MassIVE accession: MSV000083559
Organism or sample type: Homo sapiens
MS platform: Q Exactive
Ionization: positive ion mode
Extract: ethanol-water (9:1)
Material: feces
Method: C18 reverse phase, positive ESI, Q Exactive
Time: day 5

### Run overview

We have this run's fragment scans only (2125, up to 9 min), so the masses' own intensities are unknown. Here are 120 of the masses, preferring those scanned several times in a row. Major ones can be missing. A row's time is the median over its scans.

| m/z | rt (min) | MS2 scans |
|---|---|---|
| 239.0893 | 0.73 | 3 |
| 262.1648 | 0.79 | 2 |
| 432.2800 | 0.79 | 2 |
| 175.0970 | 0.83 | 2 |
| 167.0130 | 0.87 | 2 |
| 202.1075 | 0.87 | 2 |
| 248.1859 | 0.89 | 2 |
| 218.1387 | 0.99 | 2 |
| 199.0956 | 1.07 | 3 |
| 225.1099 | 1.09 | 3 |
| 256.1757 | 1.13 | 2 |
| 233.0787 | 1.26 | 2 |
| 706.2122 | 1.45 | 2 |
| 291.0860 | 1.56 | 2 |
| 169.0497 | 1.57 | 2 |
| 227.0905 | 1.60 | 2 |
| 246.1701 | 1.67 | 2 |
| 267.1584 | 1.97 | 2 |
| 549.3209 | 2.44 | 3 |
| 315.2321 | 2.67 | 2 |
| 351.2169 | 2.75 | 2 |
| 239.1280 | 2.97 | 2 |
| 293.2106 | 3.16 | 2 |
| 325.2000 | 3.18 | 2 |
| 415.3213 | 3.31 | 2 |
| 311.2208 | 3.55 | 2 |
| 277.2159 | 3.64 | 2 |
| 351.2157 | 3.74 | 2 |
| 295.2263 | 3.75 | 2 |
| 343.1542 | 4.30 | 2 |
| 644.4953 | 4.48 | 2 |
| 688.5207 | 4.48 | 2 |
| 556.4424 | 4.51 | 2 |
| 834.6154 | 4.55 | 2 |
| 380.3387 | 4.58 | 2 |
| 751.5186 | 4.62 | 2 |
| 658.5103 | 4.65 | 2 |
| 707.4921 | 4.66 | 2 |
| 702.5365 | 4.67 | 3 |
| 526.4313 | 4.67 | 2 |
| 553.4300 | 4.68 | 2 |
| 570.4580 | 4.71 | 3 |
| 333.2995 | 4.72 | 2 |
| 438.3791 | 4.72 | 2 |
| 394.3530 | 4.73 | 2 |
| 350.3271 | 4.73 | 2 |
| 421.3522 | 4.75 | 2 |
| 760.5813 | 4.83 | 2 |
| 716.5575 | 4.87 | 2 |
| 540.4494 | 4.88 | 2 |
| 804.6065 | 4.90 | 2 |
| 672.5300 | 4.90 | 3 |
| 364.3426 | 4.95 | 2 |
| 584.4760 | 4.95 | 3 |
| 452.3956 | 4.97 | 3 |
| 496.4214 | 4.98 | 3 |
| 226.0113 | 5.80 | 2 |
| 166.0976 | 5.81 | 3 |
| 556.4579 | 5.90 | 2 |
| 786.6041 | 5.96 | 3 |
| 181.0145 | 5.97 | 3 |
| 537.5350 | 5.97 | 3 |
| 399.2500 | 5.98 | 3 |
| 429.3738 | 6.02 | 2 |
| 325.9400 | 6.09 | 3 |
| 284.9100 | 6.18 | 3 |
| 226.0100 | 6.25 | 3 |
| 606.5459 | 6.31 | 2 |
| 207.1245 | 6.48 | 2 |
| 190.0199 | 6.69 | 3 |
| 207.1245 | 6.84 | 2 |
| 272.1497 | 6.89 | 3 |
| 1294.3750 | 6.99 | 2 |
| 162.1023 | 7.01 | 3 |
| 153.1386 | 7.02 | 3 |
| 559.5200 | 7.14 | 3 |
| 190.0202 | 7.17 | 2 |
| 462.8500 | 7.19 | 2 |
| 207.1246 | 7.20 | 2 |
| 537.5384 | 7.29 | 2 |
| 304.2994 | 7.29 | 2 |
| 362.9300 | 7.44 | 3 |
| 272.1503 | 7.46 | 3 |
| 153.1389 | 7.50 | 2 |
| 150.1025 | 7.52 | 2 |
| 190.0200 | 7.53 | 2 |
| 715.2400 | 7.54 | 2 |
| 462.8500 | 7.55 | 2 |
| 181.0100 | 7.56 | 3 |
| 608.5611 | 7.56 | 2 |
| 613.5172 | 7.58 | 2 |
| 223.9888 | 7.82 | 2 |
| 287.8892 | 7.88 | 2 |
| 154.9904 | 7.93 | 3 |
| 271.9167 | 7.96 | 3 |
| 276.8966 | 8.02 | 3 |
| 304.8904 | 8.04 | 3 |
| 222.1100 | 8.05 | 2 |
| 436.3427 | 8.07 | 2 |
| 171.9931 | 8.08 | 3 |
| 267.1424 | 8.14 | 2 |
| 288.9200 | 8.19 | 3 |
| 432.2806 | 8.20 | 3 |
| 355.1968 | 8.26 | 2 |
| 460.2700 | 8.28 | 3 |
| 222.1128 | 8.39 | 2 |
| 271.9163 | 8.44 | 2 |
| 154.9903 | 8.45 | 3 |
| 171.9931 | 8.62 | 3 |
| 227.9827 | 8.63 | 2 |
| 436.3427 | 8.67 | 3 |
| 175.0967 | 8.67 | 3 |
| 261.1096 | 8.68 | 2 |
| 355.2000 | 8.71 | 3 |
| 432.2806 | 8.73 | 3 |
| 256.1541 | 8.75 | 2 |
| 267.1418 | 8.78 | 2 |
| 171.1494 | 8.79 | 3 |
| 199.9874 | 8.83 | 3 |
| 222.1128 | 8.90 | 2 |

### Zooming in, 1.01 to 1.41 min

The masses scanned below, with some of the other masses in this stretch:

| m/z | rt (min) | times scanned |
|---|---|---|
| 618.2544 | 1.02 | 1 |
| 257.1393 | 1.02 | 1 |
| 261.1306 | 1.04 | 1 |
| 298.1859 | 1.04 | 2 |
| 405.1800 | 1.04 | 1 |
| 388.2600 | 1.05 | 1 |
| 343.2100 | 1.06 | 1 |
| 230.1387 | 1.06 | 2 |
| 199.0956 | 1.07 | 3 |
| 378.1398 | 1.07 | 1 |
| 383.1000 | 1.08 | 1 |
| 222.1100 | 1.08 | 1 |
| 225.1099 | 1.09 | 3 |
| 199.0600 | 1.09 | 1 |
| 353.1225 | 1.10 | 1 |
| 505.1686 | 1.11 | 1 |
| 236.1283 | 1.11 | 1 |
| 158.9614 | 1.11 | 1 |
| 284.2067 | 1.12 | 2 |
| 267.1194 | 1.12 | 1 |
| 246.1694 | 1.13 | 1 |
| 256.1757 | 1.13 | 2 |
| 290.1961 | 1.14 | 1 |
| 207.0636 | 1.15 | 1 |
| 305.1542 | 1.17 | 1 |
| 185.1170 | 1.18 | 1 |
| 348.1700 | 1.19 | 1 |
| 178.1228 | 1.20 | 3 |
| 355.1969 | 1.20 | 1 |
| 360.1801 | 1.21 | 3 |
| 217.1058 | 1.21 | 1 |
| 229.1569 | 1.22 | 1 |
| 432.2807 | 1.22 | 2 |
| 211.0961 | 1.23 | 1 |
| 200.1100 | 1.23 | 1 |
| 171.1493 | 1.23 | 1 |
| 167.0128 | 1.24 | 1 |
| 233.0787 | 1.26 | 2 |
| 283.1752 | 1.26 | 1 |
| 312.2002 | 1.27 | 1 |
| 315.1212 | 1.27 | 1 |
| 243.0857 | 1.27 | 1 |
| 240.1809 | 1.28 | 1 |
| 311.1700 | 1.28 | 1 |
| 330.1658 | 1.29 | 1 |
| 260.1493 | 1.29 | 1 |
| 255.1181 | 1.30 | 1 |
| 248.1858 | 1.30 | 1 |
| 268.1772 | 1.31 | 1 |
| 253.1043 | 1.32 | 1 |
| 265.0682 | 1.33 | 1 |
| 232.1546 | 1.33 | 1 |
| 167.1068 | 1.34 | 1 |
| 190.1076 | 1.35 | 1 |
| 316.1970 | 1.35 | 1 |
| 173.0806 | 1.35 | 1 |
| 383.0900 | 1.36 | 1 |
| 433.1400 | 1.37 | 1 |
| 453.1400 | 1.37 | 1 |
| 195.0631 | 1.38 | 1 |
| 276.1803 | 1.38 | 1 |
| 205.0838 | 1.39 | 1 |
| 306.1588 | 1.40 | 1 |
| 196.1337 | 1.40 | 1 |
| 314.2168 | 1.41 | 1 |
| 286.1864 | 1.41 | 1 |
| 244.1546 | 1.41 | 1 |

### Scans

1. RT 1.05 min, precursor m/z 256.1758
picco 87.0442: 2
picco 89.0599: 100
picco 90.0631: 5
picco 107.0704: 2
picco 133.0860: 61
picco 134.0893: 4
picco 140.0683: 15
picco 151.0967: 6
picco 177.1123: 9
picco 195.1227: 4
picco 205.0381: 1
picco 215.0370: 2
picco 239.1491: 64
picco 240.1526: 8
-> Best structure, with high confidence: pentaethylene glycol, OCCOCCOCCOCCOCCO (C10H22O6, [M+NH4]+). Estimated probability 0.91.
Peaks: 239.1491 C10H23O6+ (NH3 lost); 177.1123 C8H17O4+ (piece *CCOCCOCCOCCO); 151.0967 C6H15O4+ (piece *OCCOCCOCCO); 133.0860 C6H13O3+ (piece *CCOCCOCCO); 89.0599 C4H9O2+ (piece *CCOCCO)
Structure candidates for C10H22O6 [M+NH4]+, most likely first: 91% pentaethylene glycol, OCCOCCOCCOCCOCCO; 9% other

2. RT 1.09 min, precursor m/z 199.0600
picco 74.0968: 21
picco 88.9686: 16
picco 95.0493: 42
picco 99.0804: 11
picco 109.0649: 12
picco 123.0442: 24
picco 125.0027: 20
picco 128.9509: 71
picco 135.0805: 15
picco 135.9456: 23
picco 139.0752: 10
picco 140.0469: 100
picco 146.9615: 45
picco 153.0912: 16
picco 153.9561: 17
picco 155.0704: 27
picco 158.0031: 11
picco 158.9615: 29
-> Ion C9H11O5+, likely [M+H]+ of C9H10O5; structure open.

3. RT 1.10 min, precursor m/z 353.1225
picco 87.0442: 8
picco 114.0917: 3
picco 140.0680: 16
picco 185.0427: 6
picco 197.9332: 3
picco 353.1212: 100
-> Ion formula probably C15H22NaO8+. This scan alone may not settle the call.

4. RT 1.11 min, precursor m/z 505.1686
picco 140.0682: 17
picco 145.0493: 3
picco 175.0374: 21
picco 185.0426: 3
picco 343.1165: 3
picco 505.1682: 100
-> Ion C23H30NaO11+, likely [M+Na]+ of C23H30O11; structure open. Estimated probability 0.88.
Peaks: 505.1682 precursor; 343.1165 C17H20NaO6+; 185.0426 C6H10NaO5+; 175.0374 C8H8NaO3+; 145.0493 C6H9O4+
Structure candidates for C23H30O11 [M+Na]+, most likely first: 15% COc1cc(C(CO)C(O)c2ccc(OC3OC(CO)C(O)C(O)C3O)c(OC)c2)ccc1O; 85% other

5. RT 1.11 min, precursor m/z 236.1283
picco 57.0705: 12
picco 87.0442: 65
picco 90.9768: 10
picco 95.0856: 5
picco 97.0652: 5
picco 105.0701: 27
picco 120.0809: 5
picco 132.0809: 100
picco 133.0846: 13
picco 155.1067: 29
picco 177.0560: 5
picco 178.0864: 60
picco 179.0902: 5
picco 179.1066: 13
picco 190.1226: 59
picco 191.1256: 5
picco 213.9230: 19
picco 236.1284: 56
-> [M+H]+ of C13H17NO3, probably 2-(3-oxobutylamino)-3-phenylpropanoic acid, CC(=O)CCNC(Cc1ccccc1)C(=O)O. Estimated probability 0.71.
Peaks: 236.1284 precursor; 190.1226 C12H16NO+ (CH2O2 lost); 179.1066 C11H15O2+ (C2H3NO lost); 178.0864 C10H12NO2+ (piece *CNC(Cc1ccccc1)C(=O)O); 155.1067 C9H15O2+ (C4H3NO lost); 132.0809 C9H10N+; 120.0809 C8H10N+ phenylalanine immonium; 105.0701 C8H9+; 97.0652 C6H9O+; 95.0856 C7H11+; 87.0442 C4H7O2+; 57.0705 C4H9+
Structure candidates for C13H17NO3 [M+H]+, most likely first: 71% 2-(3-oxobutylamino)-3-phenylpropanoic acid, CC(=O)CCNC(Cc1ccccc1)C(=O)O; 4% 2-amino-3-[4-(3-oxobutyl)phenyl]propanoic acid, CC(=O)CCc1ccc(CC(N)C(=O)O)cc1; 25% other

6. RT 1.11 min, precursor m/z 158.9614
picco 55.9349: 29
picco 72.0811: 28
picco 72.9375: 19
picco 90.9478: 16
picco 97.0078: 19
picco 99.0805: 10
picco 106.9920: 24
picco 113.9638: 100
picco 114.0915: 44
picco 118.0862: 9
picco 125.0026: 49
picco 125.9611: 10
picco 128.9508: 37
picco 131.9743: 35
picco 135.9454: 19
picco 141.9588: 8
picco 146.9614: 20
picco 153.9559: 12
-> Reads as salt cluster ion. Estimated probability 0.80.

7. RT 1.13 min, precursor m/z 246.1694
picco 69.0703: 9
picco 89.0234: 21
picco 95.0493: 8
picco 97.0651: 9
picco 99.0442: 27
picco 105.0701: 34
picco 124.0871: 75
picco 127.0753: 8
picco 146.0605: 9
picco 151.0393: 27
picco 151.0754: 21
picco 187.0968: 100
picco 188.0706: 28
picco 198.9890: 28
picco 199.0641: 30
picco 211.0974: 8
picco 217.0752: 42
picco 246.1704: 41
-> Ion C12H24NO4+, likely [M]+ of C12H24NO4; structure open.

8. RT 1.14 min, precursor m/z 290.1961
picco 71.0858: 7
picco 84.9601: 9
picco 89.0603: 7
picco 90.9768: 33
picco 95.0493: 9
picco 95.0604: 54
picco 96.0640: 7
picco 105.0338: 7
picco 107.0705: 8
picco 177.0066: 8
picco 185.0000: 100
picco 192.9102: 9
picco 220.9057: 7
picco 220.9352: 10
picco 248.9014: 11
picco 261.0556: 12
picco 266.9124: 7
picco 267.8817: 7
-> Ion formula probably C14H28NO5+. This scan alone may not settle the call. Some main peaks are unassigned, so the spectrum may be mixed.

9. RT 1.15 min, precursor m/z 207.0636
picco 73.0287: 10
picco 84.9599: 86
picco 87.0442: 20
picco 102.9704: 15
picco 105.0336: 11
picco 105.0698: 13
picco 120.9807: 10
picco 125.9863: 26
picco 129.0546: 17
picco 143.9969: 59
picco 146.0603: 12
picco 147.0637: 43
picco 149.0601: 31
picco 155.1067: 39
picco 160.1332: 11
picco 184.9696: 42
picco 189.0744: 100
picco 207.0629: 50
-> The ion is C9H12NaO4+. Another ion of the same compound would help confirm this. Some main peaks are unassigned, so the spectrum may be mixed.

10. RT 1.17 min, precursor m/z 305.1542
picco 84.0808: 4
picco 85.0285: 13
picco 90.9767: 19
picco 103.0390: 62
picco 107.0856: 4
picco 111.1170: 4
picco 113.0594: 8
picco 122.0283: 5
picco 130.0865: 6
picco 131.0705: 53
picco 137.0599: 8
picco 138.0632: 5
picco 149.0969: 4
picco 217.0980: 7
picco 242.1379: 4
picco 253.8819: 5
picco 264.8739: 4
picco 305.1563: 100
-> By mass alone: 111.1170 C8H15+, 107.0856 C8H11+, 103.0390 C4H7O3+, 85.0285 C4H5O2+, 84.0808 C5H10N+.

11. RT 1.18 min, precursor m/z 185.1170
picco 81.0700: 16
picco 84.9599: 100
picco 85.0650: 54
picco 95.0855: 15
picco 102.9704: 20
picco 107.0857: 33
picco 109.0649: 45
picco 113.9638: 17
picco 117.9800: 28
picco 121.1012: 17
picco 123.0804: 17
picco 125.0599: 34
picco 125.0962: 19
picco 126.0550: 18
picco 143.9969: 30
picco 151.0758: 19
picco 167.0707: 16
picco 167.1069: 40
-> Ion C10H17O3+, likely [M+H]+ of C10H16O3; structure open. Estimated probability 0.83.
Peaks: 167.1069 C10H15O2+ (H2O lost); 151.0758 C9H11O2+; 125.0962 C8H13O+ (C2H4O2 lost); 125.0599 C7H9O2+ (C3H8O lost); 123.0804 C8H11O+ (C2H6O2 lost); 121.1012 C9H13+ (CH2O2 + H2O lost); 109.0649 C7H9O+ (C3H8O2 lost); 107.0857 C8H11+ (C2H6O3 lost); 95.0855 C7H11+ (C3H6O3 lost); 85.0650 C5H9O+; 81.0700 C6H9+

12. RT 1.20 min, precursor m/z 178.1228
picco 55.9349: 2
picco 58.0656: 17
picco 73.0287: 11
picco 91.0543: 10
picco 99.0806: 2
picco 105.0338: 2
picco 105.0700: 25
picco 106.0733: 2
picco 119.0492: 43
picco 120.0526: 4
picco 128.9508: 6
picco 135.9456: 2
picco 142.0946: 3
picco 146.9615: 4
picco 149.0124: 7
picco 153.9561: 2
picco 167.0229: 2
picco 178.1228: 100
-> Ion C11H16NO+, likely [M]+ of C11H16NO; structure open. Estimated probability 0.81.
Peaks: 178.1228 precursor; 119.0492 C8H7O+ (C3H9N lost); 105.0700 C8H9+ (C3H7NO lost); 105.0338 C7H5O+ (C4H11N lost); 91.0543 C7H7+ (C4H9NO lost); 58.0656 C3H8N+
Structure candidates for C11H16NO [M]+, most likely first: 50% trimethyl(phenacyl)azanium, C[N+](C)(C)CC(=O)c1ccccc1; 50% other

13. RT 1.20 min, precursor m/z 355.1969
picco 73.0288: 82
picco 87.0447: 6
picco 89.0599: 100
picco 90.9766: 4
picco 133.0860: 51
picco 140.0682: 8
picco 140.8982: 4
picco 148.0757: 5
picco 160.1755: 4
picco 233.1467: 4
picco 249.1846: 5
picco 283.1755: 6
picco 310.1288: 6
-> Ion C15H31O9+, likely [M+H]+ of C15H30O9; structure open. Estimated probability 0.97.
Peaks: 283.1755 C12H27O7+ (C3H4O2 lost); 133.0860 C6H13O3+; 89.0599 C4H9O2+; 87.0447 C4H7O2+; 73.0288 C3H5O2+
Structure candidates for C15H30O9 [M+H]+, most likely first: 22% O=COCCOCCOCCOCCOCCOCCOCCO (in silico); 78% other

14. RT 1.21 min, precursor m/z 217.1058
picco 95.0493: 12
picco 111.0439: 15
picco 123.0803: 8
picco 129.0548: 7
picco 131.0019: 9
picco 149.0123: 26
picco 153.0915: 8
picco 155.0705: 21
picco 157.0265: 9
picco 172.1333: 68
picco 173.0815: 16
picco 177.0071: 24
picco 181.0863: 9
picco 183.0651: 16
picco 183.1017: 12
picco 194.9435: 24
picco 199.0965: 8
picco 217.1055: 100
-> Mass differences fit H2O to 199.0965.

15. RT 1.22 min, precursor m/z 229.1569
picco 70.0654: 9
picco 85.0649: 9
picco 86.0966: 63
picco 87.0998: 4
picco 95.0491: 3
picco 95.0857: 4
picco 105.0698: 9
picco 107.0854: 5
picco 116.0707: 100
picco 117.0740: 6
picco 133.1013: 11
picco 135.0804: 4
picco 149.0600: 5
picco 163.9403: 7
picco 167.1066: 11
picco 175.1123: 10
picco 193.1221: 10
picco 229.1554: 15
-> Ion C11H21N2O3+, likely [M+H]+ of C11H20N2O3; structure open. Estimated probability 0.88.
Peaks: 229.1554 precursor; 167.1066 C10H15O2+ (CH6N2O lost); 135.0804 C9H11O+; 133.1013 C10H13+; 116.0707 C5H10NO2+; 107.0854 C8H11+; 105.0698 C8H9+; 95.0857 C7H11+; 86.0966 C5H12N+; 85.0649 C5H9O+; 70.0654 C4H8N+

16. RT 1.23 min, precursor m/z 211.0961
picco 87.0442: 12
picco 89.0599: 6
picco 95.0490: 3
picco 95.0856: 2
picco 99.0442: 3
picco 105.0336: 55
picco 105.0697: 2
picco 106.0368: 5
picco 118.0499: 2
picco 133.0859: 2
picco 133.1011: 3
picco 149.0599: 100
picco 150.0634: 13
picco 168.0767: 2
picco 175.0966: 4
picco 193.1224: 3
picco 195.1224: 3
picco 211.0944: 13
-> Tentatively 2-(2-Hydroxyethoxy)ethyl benzoate, O=C(OCCOCCO)c1ccccc1 or a related isomer (C11H14O4, [M+H]+). Estimated probability 0.52. Likely class: Benzene and substituted derivatives.
Peaks: 211.0944 precursor; 149.0599 C9H9O2+ (C2H6O2 lost); 105.0336 C7H5O+; 89.0599 C4H9O2+; 87.0442 C4H7O2+
Structure candidates for C11H14O4 [M+H]+, most likely first: 43% 2-(2-Hydroxyethoxy)ethyl benzoate, O=C(OCCOCCO)c1ccccc1; 57% other

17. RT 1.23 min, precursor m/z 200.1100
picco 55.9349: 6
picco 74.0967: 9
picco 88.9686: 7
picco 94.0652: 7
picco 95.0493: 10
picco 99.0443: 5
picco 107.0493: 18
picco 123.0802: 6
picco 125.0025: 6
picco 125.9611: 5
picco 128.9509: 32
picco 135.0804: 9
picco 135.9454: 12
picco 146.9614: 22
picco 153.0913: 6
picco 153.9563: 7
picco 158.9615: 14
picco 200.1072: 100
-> Ion C13H14NO+, likely [M+H]+ of C13H13NO; structure open.

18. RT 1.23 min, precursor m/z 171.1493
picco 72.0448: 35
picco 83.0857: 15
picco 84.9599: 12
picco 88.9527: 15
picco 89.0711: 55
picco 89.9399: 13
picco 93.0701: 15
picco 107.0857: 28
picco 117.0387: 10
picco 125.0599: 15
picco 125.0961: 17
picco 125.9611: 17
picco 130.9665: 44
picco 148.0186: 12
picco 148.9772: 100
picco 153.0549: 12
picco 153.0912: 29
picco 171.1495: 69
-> Ion formula probably C9H19N2O+. Some main peaks are unassigned, so the spectrum may be mixed.

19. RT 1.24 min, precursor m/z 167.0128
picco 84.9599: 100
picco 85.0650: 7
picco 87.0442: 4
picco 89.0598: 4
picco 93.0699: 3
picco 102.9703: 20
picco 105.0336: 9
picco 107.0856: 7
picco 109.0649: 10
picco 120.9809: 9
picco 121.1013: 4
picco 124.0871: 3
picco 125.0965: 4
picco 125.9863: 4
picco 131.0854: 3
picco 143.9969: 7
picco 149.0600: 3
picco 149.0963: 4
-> Reads as inorganic or metal-containing ion. Estimated probability 0.80.

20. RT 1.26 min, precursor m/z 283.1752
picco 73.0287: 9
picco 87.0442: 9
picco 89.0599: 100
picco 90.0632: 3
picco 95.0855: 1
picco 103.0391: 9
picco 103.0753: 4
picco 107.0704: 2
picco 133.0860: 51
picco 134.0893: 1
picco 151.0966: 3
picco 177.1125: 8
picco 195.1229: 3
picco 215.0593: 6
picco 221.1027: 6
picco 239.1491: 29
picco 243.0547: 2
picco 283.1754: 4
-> [M+H]+ of C12H26O7. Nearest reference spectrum Hexaethylene glycol, OCCOCCOCCOCCOCCOCCO; the fit is partial, so an isomer is as likely.
Peaks: 283.1754 precursor; 239.1491 C10H23O6+ (C2H4O lost); 195.1229 C8H19O5+ (C4H8O2 lost); 177.1125 C8H17O4+; 151.0966 C6H15O4+; 133.0860 C6H13O3+; 89.0599 C4H9O2+; 87.0442 C4H7O2+

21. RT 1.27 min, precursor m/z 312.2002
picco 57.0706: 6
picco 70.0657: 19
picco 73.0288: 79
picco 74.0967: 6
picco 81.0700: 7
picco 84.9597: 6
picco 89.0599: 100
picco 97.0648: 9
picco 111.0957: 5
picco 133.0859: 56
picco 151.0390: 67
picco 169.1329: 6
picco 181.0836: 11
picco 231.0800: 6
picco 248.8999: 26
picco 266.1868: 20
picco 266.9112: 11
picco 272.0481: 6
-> Ion formula probably C13H30NO7+. This scan alone may not settle the call. Estimated probability 0.73.
Peaks: 151.0390 C8H7O3+; 133.0859 C6H13O3+; 97.0648 C6H9O+; 89.0599 C4H9O2+; 81.0700 C6H9+; 73.0288 C3H5O2+; 57.0706 C4H9+
Structure candidates for C13H26O7 [M+NH4]+, most likely first: 11% O=CCCOCCOCCOCCOCCOCCO (in silico); 4% OCCOCCOCCOCCOCCOCC1CO1; 85% other

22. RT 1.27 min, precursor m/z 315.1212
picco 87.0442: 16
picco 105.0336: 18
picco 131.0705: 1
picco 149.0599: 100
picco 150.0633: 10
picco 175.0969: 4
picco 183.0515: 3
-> [M+H]+ of C18H18O5, probably Diethylene glycol dibenzoate, O=C(OCCOCCOC(=O)c1ccccc1)c1ccccc1. Estimated probability 0.84.
Peaks: 149.0599 C9H9O2+ (piece *CCOC(=O)c1ccccc1); 105.0336 C7H5O+ benzoyl; 87.0442 C4H7O2+
Structure candidates for C18H18O5 [M+H]+, most likely first: 84% Diethylene glycol dibenzoate, O=C(OCCOCCOC(=O)c1ccccc1)c1ccccc1; 16% other

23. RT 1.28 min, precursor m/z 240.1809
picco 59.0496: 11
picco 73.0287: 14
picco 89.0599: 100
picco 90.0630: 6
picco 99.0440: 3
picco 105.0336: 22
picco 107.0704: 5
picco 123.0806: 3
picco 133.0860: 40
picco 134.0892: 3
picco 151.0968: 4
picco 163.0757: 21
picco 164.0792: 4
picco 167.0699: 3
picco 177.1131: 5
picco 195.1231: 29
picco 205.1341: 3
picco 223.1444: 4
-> Ion formula probably C10H26NO5+. Estimated probability 0.68.
Peaks: 195.1231 C8H19O5+ (C2H7N lost); 177.1131 C8H17O4+; 107.0704 C4H11O3+; 89.0599 C4H9O2+; 73.0287 C3H5O2+; 59.0496 C3H7O+
Structure candidates for C10H22O5 [M+NH4]+, most likely first: 26% 3,6,9,12-Tetraoxatetradecan-1-ol, CCOCCOCCOCCOCCO; 5% Tetraglyme, COCCOCCOCCOCCOC; 69% other

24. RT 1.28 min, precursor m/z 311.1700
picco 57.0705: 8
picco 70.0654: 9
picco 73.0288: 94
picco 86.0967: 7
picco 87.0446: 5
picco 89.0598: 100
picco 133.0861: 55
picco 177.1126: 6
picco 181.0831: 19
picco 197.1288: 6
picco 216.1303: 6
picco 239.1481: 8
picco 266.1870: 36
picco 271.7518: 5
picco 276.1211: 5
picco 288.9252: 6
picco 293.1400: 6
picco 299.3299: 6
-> Tentatively O=COCCOCCOCCOCCOCCOCCO or a related isomer (C13H26O8, [M+H]+). Estimated probability 0.52.
Peaks: 239.1481 C10H23O6+ (C3H4O2 lost); 177.1126 C8H17O4+; 133.0861 C6H13O3+; 89.0598 C4H9O2+; 87.0446 C4H7O2+; 73.0288 C3H5O2+; 57.0705 C4H9+
Structure candidates for C13H26O8 [M+H]+, most likely first: 40% O=COCCOCCOCCOCCOCCOCCO; 3% O=C(O)CCOCCOCCOCCOCCOCCO; 57% other

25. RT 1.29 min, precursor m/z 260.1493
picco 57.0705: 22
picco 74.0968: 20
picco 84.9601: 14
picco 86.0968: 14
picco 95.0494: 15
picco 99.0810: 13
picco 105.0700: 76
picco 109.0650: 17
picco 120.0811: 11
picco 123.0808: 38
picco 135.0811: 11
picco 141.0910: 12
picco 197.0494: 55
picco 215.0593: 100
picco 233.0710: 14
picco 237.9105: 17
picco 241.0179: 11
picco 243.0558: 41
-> Ion formula probably C12H22NO5+. Estimated probability 0.59.
Peaks: 141.0910 C8H13O2+; 135.0811 C9H11O+; 123.0808 C8H11O+; 109.0650 C7H9O+; 105.0700 C8H9+; 99.0810 C6H11O+; 95.0494 C6H7O+; 57.0705 C4H9+

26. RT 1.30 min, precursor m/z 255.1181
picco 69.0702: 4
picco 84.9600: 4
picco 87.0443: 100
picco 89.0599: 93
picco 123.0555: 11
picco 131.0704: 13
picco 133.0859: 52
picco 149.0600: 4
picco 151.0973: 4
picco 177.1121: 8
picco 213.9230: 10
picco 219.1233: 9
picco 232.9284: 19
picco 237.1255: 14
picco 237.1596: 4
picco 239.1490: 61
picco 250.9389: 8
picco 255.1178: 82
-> By mass alone: 89.0599 C4H9O2+, 87.0443 C4H7O2+.

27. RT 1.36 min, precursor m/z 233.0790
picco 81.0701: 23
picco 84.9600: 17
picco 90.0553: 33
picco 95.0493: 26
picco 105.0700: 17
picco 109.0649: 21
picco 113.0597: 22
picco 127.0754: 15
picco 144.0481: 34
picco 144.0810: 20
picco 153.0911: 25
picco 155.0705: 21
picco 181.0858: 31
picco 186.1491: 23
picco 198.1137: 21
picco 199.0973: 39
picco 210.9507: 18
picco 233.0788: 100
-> Ion formula probably C11H14NaO4+. This scan alone may not settle the call. Estimated probability 0.87.
Peaks: 233.0788 precursor; 181.0858 C10H13O3+ (CHNaO lost); 155.0705 C8H11O3+ (C3H3NaO lost); 153.0911 C9H13O2+ (C2HNaO2 lost); 127.0754 C7H11O2+; 113.0597 C6H9O2+; 109.0649 C7H9O+; 105.0700 C8H9+; 95.0493 C6H7O+; 81.0701 C6H9+

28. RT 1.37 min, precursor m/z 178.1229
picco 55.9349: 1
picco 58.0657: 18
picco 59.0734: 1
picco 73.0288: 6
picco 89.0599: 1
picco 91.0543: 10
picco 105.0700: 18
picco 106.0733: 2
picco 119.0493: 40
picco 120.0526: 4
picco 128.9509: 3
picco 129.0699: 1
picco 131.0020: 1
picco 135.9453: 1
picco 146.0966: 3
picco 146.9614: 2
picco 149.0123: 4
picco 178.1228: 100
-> The ion is C11H16NO+. Estimated probability 1.00.
Peaks: 178.1228 precursor; 146.0966 C10H12N+ (CH4O lost); 119.0493 C8H7O+ (C3H9N lost); 105.0700 C8H9+ (C3H7NO lost); 91.0543 C7H7+ (C4H9NO lost); 58.0657 C3H8N+
Structure candidates for C11H16NO [M]+, most likely first: 34% (3-formylphenyl)methyl-trimethylazanium, C[N+](C)(C)Cc1cccc(C=O)c1; 27% (2-formylphenyl)methyl-trimethylazanium, C[N+](C)(C)Cc1ccccc1C=O; 16% trimethyl(phenacyl)azanium, C[N+](C)(C)CC(=O)c1ccccc1; 4% (4-formylphenyl)methyl-trimethylazanium, C[N+](C)(C)Cc1ccc(C=O)cc1; 19% other

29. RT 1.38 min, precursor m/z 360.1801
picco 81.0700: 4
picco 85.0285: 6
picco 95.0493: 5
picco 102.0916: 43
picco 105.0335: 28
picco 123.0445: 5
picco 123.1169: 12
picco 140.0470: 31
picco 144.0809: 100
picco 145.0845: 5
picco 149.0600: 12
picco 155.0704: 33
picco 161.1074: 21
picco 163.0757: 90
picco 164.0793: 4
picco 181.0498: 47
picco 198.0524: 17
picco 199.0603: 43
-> Ion formula probably C20H26NO5+. Estimated probability 0.55.
Peaks: 199.0603 C9H11O5+; 198.0524 C9H10O5+•; 181.0498 C9H9O4+; 163.0757 C10H11O2+; 155.0704 C8H11O3+; 149.0600 C9H9O2+; 144.0809 C10H10N+; 140.0470 C7H8O3+•; 123.1169 C9H15+; 123.0445 C7H7O2+; 105.0335 C7H5O+; 102.0916 C5H12NO+; 95.0493 C6H7O+; 85.0285 C4H5O2+; 81.0700 C6H9+

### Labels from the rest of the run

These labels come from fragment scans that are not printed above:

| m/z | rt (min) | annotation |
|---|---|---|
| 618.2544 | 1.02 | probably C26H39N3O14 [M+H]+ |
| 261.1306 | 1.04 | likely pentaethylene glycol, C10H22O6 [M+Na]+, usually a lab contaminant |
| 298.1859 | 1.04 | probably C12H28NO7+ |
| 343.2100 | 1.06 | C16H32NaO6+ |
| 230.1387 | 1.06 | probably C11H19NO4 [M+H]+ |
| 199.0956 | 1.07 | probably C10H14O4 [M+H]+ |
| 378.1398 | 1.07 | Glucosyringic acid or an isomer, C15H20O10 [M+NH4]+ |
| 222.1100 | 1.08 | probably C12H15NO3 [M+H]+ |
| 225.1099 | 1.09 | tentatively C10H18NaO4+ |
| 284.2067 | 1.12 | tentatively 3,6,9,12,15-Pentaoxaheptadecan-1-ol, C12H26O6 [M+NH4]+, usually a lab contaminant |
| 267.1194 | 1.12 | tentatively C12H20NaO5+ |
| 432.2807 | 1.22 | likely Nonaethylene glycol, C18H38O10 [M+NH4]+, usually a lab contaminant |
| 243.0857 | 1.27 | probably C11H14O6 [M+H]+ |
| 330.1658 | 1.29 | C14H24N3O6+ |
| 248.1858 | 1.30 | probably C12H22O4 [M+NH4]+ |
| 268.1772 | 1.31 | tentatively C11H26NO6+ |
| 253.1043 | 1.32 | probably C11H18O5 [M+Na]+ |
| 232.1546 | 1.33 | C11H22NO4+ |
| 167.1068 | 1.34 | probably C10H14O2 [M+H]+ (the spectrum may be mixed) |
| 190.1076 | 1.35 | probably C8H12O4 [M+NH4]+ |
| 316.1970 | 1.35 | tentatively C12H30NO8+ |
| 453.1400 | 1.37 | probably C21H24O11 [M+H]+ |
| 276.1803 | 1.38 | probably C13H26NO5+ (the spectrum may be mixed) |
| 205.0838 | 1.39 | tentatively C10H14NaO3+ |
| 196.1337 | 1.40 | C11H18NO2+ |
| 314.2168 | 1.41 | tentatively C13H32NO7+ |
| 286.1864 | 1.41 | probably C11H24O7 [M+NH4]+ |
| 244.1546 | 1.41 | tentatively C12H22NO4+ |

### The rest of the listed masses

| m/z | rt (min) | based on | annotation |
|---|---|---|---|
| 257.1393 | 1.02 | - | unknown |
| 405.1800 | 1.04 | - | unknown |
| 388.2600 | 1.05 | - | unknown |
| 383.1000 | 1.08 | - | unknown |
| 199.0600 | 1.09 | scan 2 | probably C9H10O5 [M+H]+ |
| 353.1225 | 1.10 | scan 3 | tentatively C15H22NaO8+ |
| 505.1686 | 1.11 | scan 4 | probably C23H30O11 [M+Na]+ |
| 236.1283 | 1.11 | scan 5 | likely 2-(3-oxobutylamino)-3-phenylpropanoic acid, C13H17NO3 [M+H]+ |
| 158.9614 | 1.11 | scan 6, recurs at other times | probably a salt cluster ion (perhaps background, or a peak's tail) |
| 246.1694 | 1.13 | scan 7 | probably C12H24NO4 [M]+ |
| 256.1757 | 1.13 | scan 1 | pentaethylene glycol, C10H22O6 [M+NH4]+, usually a lab contaminant |
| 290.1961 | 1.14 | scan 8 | tentatively C14H28NO5+ (the spectrum may be mixed) |
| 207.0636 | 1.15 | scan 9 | probably C9H12NaO4+ (the spectrum may be mixed) |
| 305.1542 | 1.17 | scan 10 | unknown |
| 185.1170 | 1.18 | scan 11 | probably C10H16O3 [M+H]+ |
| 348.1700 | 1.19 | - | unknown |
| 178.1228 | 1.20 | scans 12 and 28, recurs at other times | probably C11H16NO [M]+ (perhaps background, or a peak's tail) |
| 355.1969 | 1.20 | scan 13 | probably C15H30O9 [M+H]+ |
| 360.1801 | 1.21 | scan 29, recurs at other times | tentatively C20H26NO5+ (perhaps background, or a peak's tail) |
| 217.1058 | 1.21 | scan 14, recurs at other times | unknown (perhaps background, or a peak's tail) |
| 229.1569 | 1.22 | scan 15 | probably C11H20N2O3 [M+H]+ |
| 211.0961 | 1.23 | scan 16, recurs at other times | tentatively 2-(2-Hydroxyethoxy)ethyl benzoate or an isomer, C11H14O4 [M+H]+, usually a lab contaminant (perhaps background, or a peak's tail) |
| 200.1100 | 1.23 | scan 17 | probably C13H13NO [M+H]+ |
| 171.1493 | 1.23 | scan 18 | tentatively C9H19N2O+ (the spectrum may be mixed) |
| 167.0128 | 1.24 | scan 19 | probably an inorganic or metal-containing ion |
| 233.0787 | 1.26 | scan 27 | tentatively C11H14NaO4+ |
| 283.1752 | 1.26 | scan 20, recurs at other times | tentatively Hexaethylene glycol or an isomer, C12H26O7 [M+H]+, usually a lab contaminant (perhaps background, or a peak's tail) |
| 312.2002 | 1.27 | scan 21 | tentatively C13H30NO7+ |
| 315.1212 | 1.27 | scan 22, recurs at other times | likely Diethylene glycol dibenzoate, C18H18O5 [M+H]+, usually a lab contaminant (perhaps background, or a peak's tail) |
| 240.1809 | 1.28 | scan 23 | tentatively C10H26NO5+ |
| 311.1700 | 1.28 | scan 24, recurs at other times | tentatively O=COCCOCCOCCOCCOCCOCCO or an isomer, C13H26O8 [M+H]+, usually a lab contaminant (perhaps background, or a peak's tail) |
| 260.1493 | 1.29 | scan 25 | tentatively C12H22NO5+ |
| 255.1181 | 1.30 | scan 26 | unknown |
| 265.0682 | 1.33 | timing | probably [M+Na]+ of the molecule that gives 243.0857 (C11H14O6) |
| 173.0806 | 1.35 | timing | probably [M+H]+ of the molecule that gives 190.1076 (C8H12O4) |
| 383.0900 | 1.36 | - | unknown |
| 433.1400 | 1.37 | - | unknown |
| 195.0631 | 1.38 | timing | probably [M+Na]+ of the molecule that gives 190.1076 (C8H12O4) |
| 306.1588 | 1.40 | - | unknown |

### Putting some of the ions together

- At 1.27 min, 2 masses probably come from one molecule, C11H14O6: 243.0857 [M+H]+ and 265.0682 [M+Na]+.
- At 1.35 min, 3 masses probably come from one molecule, C8H12O4: 190.1076 [M+NH4]+, 173.0806 [M+H]+ and 195.0631 [M+Na]+.